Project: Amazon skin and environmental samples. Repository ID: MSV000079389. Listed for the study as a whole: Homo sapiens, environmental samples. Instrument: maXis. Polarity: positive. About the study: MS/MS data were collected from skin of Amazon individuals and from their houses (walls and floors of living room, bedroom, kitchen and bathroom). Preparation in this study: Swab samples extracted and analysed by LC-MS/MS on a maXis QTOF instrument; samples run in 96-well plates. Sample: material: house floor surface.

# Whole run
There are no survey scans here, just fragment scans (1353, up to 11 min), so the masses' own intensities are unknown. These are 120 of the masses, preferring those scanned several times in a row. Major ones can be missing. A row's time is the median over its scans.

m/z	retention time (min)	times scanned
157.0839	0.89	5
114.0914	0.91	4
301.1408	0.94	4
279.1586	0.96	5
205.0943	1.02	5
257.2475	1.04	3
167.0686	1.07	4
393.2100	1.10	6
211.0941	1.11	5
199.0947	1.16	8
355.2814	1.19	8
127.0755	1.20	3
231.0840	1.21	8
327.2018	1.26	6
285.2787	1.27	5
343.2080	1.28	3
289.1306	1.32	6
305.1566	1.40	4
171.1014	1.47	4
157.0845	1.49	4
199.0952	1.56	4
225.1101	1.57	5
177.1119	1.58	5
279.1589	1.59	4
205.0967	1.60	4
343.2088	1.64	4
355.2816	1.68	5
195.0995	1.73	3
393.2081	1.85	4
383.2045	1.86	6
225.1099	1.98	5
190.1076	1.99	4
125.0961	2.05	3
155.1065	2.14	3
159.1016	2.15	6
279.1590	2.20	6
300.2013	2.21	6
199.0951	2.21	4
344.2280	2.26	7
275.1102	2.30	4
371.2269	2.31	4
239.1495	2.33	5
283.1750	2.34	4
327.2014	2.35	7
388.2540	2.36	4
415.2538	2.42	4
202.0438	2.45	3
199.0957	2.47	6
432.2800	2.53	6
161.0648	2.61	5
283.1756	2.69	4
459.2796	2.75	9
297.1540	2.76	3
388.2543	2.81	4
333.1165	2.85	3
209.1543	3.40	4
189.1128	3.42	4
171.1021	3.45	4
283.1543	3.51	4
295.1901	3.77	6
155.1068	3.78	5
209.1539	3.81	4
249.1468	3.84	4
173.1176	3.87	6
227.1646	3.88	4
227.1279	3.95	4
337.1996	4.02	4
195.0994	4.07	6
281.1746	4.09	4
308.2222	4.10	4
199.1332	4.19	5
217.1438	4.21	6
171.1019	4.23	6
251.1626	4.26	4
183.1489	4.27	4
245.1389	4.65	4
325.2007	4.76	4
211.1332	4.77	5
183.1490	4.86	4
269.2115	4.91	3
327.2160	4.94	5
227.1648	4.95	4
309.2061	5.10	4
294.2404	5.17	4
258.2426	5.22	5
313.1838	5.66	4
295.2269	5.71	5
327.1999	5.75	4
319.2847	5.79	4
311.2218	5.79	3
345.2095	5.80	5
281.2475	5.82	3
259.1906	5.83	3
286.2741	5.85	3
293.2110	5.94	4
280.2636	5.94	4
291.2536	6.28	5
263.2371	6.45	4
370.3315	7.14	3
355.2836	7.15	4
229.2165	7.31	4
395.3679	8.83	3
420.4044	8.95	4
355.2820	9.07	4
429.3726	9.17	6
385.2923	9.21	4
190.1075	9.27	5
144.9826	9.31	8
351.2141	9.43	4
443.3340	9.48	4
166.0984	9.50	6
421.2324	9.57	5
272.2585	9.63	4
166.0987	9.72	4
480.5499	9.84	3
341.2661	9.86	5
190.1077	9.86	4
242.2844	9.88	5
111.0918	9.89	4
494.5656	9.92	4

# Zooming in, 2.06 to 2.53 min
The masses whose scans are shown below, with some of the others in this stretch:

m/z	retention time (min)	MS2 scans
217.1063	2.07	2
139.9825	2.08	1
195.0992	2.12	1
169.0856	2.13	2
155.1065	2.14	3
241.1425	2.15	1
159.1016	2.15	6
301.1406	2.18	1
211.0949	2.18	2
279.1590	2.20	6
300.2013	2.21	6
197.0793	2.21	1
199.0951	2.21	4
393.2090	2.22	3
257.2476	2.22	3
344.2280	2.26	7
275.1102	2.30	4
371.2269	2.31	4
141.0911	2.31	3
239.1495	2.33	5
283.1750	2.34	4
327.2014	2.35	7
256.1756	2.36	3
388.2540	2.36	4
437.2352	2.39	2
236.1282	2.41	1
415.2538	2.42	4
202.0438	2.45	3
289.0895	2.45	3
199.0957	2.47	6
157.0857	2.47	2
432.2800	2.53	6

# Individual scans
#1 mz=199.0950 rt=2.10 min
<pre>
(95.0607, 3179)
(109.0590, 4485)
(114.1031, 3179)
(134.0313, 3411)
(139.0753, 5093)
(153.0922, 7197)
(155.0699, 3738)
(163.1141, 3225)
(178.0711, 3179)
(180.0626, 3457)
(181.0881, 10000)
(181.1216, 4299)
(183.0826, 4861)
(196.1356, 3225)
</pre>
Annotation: Fragments with one fitting formula: 95.0607 C5H7N2+.

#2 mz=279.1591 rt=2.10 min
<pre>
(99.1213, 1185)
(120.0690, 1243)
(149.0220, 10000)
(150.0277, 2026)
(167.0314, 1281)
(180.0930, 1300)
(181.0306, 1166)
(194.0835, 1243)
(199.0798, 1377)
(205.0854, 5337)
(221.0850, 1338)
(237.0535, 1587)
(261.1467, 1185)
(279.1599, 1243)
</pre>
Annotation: Ion C16H23O4+, likely [M+H]+ of C16H22O4; structure open.

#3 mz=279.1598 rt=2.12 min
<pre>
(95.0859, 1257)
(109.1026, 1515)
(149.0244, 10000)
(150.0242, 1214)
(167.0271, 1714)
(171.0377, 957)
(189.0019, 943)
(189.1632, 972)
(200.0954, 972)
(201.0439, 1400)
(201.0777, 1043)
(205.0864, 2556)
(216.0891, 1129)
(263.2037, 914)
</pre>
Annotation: The ion is C16H23O4+.

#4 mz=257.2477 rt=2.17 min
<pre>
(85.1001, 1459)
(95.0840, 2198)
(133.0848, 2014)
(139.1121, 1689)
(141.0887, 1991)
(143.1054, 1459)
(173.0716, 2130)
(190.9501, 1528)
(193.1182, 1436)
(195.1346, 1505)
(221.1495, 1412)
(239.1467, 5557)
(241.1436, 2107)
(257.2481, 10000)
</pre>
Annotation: Best ion formula, uncertain: C16H33O2+. Much of the strong signal is not assigned to this ion.

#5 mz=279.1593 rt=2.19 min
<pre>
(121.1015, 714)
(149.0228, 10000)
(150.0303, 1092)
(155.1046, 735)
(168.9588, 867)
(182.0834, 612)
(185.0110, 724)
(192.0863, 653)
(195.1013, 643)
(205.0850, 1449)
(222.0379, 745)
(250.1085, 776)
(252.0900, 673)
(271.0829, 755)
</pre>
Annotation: Tentatively Dibutyl phthalate, CCCCOC(=O)c1ccccc1C(=O)OCCCC or a related isomer (C16H22O4, [M+H]+). Confidence 0.52. Likely class: Benzene and substituted derivatives.
Possible structures for C16H22O4 [M+H]+ (probability):
Dibutyl phthalate, CCCCOC(=O)c1ccccc1C(=O)OCCCC (24%)
Butyl isobutyl phthalate, CCCCOC(=O)c1ccccc1C(=O)OCC(C)C (11%)
not listed (65%)
Peak formulas, by exact mass:
121.1015 C9H13+ (C7H10O4 lost)
149.0228 C8H5O3+ (C8H18O lost)
150.0303 C8H6O3+•
195.1013 C11H15O3+ (C5H8O lost)
205.0850 C12H13O3+ (C4H10O lost)

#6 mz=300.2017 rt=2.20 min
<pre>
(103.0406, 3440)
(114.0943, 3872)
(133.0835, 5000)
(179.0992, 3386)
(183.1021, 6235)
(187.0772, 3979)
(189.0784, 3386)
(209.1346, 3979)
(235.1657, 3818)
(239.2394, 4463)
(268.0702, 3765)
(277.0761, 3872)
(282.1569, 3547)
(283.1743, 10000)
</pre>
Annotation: Mass differences fit NH3 to 283.1743.

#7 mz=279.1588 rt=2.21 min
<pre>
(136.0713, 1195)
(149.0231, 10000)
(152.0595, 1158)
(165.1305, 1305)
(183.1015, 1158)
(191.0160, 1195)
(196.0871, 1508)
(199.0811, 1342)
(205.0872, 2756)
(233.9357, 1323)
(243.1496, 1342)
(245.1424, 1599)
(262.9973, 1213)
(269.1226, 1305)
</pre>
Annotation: Ion C16H23O4+, likely [M+H]+ of C16H22O4; structure open. Much of the strong signal is not assigned to this ion.

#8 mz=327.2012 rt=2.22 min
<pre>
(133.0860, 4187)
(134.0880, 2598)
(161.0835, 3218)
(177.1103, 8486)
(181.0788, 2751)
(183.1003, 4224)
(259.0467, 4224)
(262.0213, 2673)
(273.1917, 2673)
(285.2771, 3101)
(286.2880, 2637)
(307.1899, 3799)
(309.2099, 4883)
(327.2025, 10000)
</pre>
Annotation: Best ion formula, uncertain: C14H31O8+. Much of the strong signal is not assigned to this ion.

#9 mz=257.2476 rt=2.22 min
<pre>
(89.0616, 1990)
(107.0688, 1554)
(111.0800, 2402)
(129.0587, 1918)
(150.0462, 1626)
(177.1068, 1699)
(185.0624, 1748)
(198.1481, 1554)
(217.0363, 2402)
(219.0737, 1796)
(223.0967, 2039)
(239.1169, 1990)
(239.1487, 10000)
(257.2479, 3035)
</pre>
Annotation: Best ion formula, uncertain: C16H33O2+. This scan alone may not settle the call. Much of the strong signal is not assigned to this ion.

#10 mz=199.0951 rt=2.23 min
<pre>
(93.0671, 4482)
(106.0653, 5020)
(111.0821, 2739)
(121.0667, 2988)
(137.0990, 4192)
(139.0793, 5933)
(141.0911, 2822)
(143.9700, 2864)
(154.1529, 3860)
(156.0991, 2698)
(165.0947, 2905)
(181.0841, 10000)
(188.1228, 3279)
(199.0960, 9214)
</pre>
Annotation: Mass differences fit H2O to 181.0841. Fragments with one fitting formula: 106.0653 C7H8N+.

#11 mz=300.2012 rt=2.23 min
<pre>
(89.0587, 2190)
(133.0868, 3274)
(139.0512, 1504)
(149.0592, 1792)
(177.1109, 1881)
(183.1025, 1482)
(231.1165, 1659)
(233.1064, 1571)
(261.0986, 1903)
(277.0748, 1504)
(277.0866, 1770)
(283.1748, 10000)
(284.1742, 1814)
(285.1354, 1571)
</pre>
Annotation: Mass differences fit NH3 to 283.1748. Fragments with one fitting formula: 89.0587 C4H9O2+.

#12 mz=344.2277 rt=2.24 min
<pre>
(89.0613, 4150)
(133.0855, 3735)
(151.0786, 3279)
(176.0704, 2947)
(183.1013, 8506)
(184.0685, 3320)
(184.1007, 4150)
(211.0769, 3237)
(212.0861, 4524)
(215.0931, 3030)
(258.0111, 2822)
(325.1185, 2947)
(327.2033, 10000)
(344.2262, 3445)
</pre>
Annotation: Best ion formula, uncertain: C14H34NO8+. Another ion of the same compound would help confirm this. Much of the strong signal is not assigned to this ion.

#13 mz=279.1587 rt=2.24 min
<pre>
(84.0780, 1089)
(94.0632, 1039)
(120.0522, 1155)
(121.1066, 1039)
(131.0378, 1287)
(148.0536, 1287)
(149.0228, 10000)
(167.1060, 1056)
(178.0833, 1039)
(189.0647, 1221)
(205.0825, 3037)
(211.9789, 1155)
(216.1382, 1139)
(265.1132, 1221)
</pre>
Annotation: Ion C16H23O4+, likely [M+H]+ of C16H22O4; structure open.

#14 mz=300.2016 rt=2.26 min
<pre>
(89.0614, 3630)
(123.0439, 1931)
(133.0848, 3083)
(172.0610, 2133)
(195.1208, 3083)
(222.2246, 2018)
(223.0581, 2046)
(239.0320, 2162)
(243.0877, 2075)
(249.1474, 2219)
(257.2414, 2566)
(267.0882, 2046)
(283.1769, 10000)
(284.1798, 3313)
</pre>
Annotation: Best ion formula, uncertain: C12H30NO7+. Another ion of the same compound would help confirm this. Much of the strong signal is not assigned to this ion.

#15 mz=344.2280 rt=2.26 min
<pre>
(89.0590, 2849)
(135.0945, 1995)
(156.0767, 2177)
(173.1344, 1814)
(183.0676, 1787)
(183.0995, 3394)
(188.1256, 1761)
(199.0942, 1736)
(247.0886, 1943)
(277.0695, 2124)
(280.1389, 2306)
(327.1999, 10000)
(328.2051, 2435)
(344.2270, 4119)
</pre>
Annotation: Best ion formula, uncertain: C14H34NO8+. Another ion of the same compound would help confirm this. Much of the strong signal is not assigned to this ion.

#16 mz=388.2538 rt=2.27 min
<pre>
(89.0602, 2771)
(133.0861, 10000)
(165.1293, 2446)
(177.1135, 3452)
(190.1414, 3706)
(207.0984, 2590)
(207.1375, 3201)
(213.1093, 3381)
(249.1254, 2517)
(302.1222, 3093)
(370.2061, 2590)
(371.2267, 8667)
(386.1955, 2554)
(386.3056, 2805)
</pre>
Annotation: [M+NH4]+ of C16H34O9, probably Octaethylene glycol, OCCOCCOCCOCCOCCOCCOCCOCCO. Much of the strong signal is not assigned to this ion.

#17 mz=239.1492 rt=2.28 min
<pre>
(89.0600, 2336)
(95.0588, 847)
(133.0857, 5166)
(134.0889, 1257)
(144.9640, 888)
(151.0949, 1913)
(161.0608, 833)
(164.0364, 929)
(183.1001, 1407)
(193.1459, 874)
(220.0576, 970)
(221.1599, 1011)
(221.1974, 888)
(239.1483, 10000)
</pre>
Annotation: Ion C10H23O6+, likely [M+H]+ of C10H22O6; structure open.

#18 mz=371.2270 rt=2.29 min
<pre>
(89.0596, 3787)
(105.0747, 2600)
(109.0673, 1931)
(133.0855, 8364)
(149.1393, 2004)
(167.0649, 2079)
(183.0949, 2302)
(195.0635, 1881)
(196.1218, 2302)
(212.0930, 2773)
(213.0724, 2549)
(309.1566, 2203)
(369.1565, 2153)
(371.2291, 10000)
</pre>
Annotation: Appears at about the same time as scan 16, and the two masses fit one molecule, C16H34O9, as [M+NH4]+ there and [M+H]+ here. From this scan alone: Fragments with one fitting formula: 149.1393 C5H17N4O+, 89.0596 C4H9O2+.

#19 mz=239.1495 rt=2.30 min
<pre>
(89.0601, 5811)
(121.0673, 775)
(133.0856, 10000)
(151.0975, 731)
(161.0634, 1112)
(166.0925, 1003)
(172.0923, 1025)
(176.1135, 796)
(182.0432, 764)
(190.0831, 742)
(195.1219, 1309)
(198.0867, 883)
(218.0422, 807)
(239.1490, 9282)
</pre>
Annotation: Tentatively pentaethylene glycol, OCCOCCOCCOCCOCCO or a related isomer (C10H22O6, [M+H]+). Confidence 0.57.
Possible structures for C10H22O6 [M+H]+ (probability):
pentaethylene glycol, OCCOCCOCCOCCOCCO (43%)
2-[2-[1-[2-(2-hydroxyethoxy)ethoxy]ethoxy]ethoxy]ethanol, CC(OCCOCCO)OCCOCCO (4%)
not listed (53%)
Peak formulas, by exact mass:
89.0601 C4H9O2+ (C6H14O4 lost)
133.0856 C6H13O3+ (C4H10O3 lost)
151.0975 C6H15O4+ (C4H8O2 lost)
195.1219 C8H19O5+ (C2H4O lost)
239.1490 precursor

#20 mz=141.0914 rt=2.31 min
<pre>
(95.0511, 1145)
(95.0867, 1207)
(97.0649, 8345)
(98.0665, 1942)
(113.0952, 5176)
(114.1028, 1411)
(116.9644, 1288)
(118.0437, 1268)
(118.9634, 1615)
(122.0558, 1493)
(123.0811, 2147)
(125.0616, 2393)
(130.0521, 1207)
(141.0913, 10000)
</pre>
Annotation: The ion is C8H13O2+. Possibly formed in the source.

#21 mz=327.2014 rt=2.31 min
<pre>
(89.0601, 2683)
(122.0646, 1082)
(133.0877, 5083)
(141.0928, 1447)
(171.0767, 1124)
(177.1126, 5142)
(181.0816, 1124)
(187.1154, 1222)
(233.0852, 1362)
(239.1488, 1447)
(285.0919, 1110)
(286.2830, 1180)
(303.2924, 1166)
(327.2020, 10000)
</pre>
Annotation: Tentatively heptaethylene glycol, OCCOCCOCCOCCOCCOCCOCCO (C14H30O8, [M+H]+).

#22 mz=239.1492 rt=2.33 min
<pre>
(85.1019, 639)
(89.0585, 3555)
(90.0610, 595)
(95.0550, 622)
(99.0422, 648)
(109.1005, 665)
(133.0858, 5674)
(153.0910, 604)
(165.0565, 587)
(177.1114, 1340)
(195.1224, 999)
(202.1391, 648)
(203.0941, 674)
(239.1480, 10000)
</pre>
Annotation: Fragments with one fitting formula: 109.1005 C8H13+, 85.1019 C6H13+.

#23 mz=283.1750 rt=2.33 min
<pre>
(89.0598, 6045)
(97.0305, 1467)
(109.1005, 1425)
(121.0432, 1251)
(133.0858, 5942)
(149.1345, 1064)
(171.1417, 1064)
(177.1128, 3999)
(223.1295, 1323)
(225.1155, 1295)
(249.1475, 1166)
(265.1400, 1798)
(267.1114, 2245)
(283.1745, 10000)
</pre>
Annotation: Tentatively Hexaethylene glycol, OCCOCCOCCOCCOCCOCCO (C12H26O7, [M+H]+).

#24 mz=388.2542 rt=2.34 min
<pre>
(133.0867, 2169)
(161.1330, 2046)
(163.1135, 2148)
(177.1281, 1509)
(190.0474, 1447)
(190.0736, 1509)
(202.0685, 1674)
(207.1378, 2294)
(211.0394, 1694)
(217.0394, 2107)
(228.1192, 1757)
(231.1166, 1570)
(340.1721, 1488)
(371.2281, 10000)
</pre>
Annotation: Best ion formula, uncertain: C16H38NO9+. The call may need more than this one scan.

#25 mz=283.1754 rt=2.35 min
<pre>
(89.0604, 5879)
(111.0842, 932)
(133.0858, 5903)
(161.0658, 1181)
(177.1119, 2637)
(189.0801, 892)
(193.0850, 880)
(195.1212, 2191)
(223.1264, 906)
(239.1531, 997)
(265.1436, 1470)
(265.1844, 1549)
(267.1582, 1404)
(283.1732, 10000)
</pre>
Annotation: Tentatively Hexaethylene glycol, OCCOCCOCCOCCOCCOCCO (C12H26O7, [M+H]+).

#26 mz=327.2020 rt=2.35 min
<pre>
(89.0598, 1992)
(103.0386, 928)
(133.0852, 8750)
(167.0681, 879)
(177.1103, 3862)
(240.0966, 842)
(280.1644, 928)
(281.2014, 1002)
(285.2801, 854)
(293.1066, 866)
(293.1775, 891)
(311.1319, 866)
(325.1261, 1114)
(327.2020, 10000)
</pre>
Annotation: Tentatively heptaethylene glycol, OCCOCCOCCOCCOCCOCCOCCO (C14H30O8, [M+H]+). Confidence 0.62. Likely class: Organooxygen compounds.
Possible structures for C14H30O8 [M+H]+ (probability):
heptaethylene glycol, OCCOCCOCCOCCOCCOCCOCCO (62%)
not listed (38%)
Peak formulas, by exact mass:
89.0598 C4H9O2+
103.0386 C4H7O3+
133.0852 C6H13O3+ (C8H18O5 lost)
327.2020 precursor

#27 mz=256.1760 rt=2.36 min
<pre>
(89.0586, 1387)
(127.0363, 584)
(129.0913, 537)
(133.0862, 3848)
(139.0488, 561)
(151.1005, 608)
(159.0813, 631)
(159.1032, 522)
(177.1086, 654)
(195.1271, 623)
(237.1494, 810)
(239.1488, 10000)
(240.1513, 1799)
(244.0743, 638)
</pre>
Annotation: Elutes with scan 19, and the two masses fit one molecule, C10H22O6, as [M+H]+ there and [M+NH4]+ here. The ion is then C10H26NO6+.
Peak formulas, by exact mass:
129.0913 C7H13O2+
133.0862 C6H13O3+
239.1488 C10H23O6+ (NH3 lost)

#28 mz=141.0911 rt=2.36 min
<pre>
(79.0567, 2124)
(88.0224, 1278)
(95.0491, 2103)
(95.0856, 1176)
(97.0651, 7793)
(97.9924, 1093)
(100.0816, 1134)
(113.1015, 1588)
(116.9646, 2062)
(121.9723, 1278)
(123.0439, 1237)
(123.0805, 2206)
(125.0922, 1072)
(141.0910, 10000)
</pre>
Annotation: The ion is C8H13O2+. Possibly formed in the source.

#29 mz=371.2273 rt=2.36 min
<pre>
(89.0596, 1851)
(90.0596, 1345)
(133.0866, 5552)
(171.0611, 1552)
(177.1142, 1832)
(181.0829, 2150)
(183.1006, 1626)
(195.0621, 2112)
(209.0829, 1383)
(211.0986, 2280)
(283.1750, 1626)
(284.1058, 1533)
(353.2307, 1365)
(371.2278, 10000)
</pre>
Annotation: Elutes with scan 16, and the two masses fit one molecule, C16H34O9, as [M+NH4]+ there and [M+H]+ here. So this ion is probably C16H35O9+.

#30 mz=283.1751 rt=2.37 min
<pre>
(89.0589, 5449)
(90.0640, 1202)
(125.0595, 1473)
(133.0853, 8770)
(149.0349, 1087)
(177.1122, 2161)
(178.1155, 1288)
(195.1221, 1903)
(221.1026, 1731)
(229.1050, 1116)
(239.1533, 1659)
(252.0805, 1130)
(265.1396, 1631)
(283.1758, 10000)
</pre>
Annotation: Tentatively Hexaethylene glycol, OCCOCCOCCOCCOCCOCCO (C12H26O7, [M+H]+).

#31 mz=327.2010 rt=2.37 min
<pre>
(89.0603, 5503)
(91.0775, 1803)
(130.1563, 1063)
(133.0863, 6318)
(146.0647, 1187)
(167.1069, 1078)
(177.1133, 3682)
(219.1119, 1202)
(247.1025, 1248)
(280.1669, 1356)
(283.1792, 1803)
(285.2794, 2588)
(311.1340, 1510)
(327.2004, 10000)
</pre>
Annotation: Fragments with one fitting formula: 133.0863 C6H13O3+, 89.0603 C4H9O2+.

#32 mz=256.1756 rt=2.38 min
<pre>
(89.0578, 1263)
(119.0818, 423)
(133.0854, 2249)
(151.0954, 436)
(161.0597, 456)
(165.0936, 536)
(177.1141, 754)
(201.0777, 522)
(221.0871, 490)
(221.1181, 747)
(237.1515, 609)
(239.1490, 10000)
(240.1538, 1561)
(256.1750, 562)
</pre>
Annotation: Comes out with scan 19, and together they fit one molecule, C10H22O6, as [M+H]+ there and [M+NH4]+ here. The ion is then C10H26NO6+.
Peak formulas, by exact mass:
133.0854 C6H13O3+
239.1490 C10H23O6+ (NH3 lost)
256.1750 precursor

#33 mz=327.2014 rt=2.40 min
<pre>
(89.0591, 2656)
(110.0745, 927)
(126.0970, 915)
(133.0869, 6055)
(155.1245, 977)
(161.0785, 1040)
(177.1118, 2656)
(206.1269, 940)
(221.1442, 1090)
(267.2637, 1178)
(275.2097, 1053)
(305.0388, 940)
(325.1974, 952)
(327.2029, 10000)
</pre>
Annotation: Tentatively heptaethylene glycol, OCCOCCOCCOCCOCCOCCOCCO (C14H30O8, [M+H]+).

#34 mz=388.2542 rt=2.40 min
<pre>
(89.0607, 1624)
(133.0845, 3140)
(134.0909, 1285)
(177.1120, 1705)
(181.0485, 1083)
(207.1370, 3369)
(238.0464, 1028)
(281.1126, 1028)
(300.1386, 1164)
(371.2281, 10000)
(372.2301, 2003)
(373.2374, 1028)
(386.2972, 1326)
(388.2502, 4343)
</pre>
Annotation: Tentatively Octaethylene glycol, OCCOCCOCCOCCOCCOCCOCCOCCO (C16H34O9, [M+NH4]+). This scan alone may not settle the call. Confidence 0.60.
Possible structures for C16H34O9 [M+NH4]+ (probability):
Octaethylene glycol, OCCOCCOCCOCCOCCOCCOCCOCCO (60%)
not listed (40%)
Peak formulas, by exact mass:
89.0607 C4H9O2+
177.1120 C8H17O4+
181.0485 C9H9O4+
207.1370 C13H19O2+
371.2281 C16H35O9+ (NH3 lost)
388.2502 precursor

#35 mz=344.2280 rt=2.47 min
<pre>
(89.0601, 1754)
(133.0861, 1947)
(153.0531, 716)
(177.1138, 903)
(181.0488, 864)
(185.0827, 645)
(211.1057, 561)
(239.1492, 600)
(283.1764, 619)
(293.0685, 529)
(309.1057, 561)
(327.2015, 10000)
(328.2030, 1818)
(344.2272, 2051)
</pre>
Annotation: Best ion formula, uncertain: C14H34NO8+. Another ion of the same compound would help confirm this. Confidence 0.82.
Peak formulas, by exact mass:
89.0601 C4H9O2+
133.0861 C6H13O3+
239.1492 C10H23O6+ (C4H11NO2 lost)
283.1764 C12H27O7+ (C2H7NO lost)
327.2015 C14H31O8+ (NH3 lost)
344.2272 precursor

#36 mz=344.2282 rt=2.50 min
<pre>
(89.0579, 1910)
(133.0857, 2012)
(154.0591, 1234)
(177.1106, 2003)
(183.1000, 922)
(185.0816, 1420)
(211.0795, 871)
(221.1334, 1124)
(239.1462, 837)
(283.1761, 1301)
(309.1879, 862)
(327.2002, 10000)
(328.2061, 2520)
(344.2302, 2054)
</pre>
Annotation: [M+NH4]+ of C14H30O8, probably heptaethylene glycol, OCCOCCOCCOCCOCCOCCOCCO. Confidence 0.82. Likely class: Organooxygen compounds. This scan alone may not settle the call.
Possible structures for C14H30O8 [M+NH4]+ (probability):
heptaethylene glycol, OCCOCCOCCOCCOCCOCCOCCO (82%)
not listed (18%)
Peak formulas, by exact mass:
133.0857 C6H13O3+ from *CCOCCOCCO
185.0816 C9H13O4+
283.1761 C12H27O7+ from *OCCOCCOCCOCCOCCOCCO
327.2002 C14H31O8+ (NH3 lost)
344.2302 precursor

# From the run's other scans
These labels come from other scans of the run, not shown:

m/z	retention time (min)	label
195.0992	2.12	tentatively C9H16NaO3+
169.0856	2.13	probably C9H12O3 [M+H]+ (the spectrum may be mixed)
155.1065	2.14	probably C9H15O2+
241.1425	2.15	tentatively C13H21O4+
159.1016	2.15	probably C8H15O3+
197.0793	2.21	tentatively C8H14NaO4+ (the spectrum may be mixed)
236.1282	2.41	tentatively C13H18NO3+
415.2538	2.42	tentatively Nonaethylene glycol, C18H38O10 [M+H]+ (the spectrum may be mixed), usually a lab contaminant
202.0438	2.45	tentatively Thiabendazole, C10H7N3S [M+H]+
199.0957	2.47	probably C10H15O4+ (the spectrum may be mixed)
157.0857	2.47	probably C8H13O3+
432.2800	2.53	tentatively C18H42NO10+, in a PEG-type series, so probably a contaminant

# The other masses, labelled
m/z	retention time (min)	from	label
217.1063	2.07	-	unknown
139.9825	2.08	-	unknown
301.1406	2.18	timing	probably [M+Na]+ of the molecule that gives 279.1590 (tentatively Dibutyl phthalate or an isomer), usually a lab contaminant
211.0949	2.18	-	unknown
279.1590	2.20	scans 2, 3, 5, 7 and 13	tentatively Dibutyl phthalate or an isomer, C16H22O4 [M+H]+, usually a lab contaminant
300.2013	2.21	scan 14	tentatively C12H30NO7+ (the spectrum may be mixed), in a PEG-type series, so probably a contaminant
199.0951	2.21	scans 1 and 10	unknown
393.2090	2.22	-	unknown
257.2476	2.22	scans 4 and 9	tentatively C16H33O2+ (the spectrum may be mixed)
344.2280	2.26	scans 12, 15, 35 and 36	likely heptaethylene glycol, C14H30O8 [M+NH4]+, usually a lab contaminant
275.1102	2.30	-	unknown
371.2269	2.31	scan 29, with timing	probably [M+H]+ of the molecule that gives 388.2540 (likely Octaethylene glycol), usually a lab contaminant
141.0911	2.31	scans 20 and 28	probably C8H13O2+
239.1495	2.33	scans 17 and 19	tentatively pentaethylene glycol or an isomer, C10H22O6 [M+H]+, usually a lab contaminant
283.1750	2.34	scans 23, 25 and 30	tentatively Hexaethylene glycol, C12H26O7 [M+H]+, usually a lab contaminant
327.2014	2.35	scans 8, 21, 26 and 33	tentatively heptaethylene glycol, C14H30O8 [M+H]+, usually a lab contaminant
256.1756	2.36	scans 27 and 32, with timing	probably [M+NH4]+ of the molecule that gives 239.1495 (tentatively pentaethylene glycol or an isomer), usually a lab contaminant
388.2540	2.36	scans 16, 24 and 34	likely Octaethylene glycol, C16H34O9 [M+NH4]+ (the spectrum may be mixed), usually a lab contaminant
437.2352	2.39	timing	probably [M+Na]+ of the molecule that gives 415.2538 (tentatively Nonaethylene glycol), usually a lab contaminant
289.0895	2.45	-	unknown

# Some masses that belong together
- At 2.20 min, 2 masses probably come from one molecule, tentatively Dibutyl phthalate or an isomer (C16H22O4), usually a lab contaminant: 279.1590 [M+H]+ and 301.1406 [M+Na]+.
- At 2.33 min, 2 masses probably come from one molecule, tentatively pentaethylene glycol or an isomer (C10H22O6), usually a lab contaminant: 239.1495 [M+H]+ and 256.1756 [M+NH4]+.
- At 2.36 min, 2 masses probably come from one molecule, likely Octaethylene glycol (C16H34O9), usually a lab contaminant: 388.2540 [M+NH4]+ and 371.2269 [M+H]+.
- At 2.42 min, 2 masses probably come from one molecule, tentatively Nonaethylene glycol (C18H38O10), usually a lab contaminant: 415.2538 [M+H]+ and 437.2352 [M+Na]+.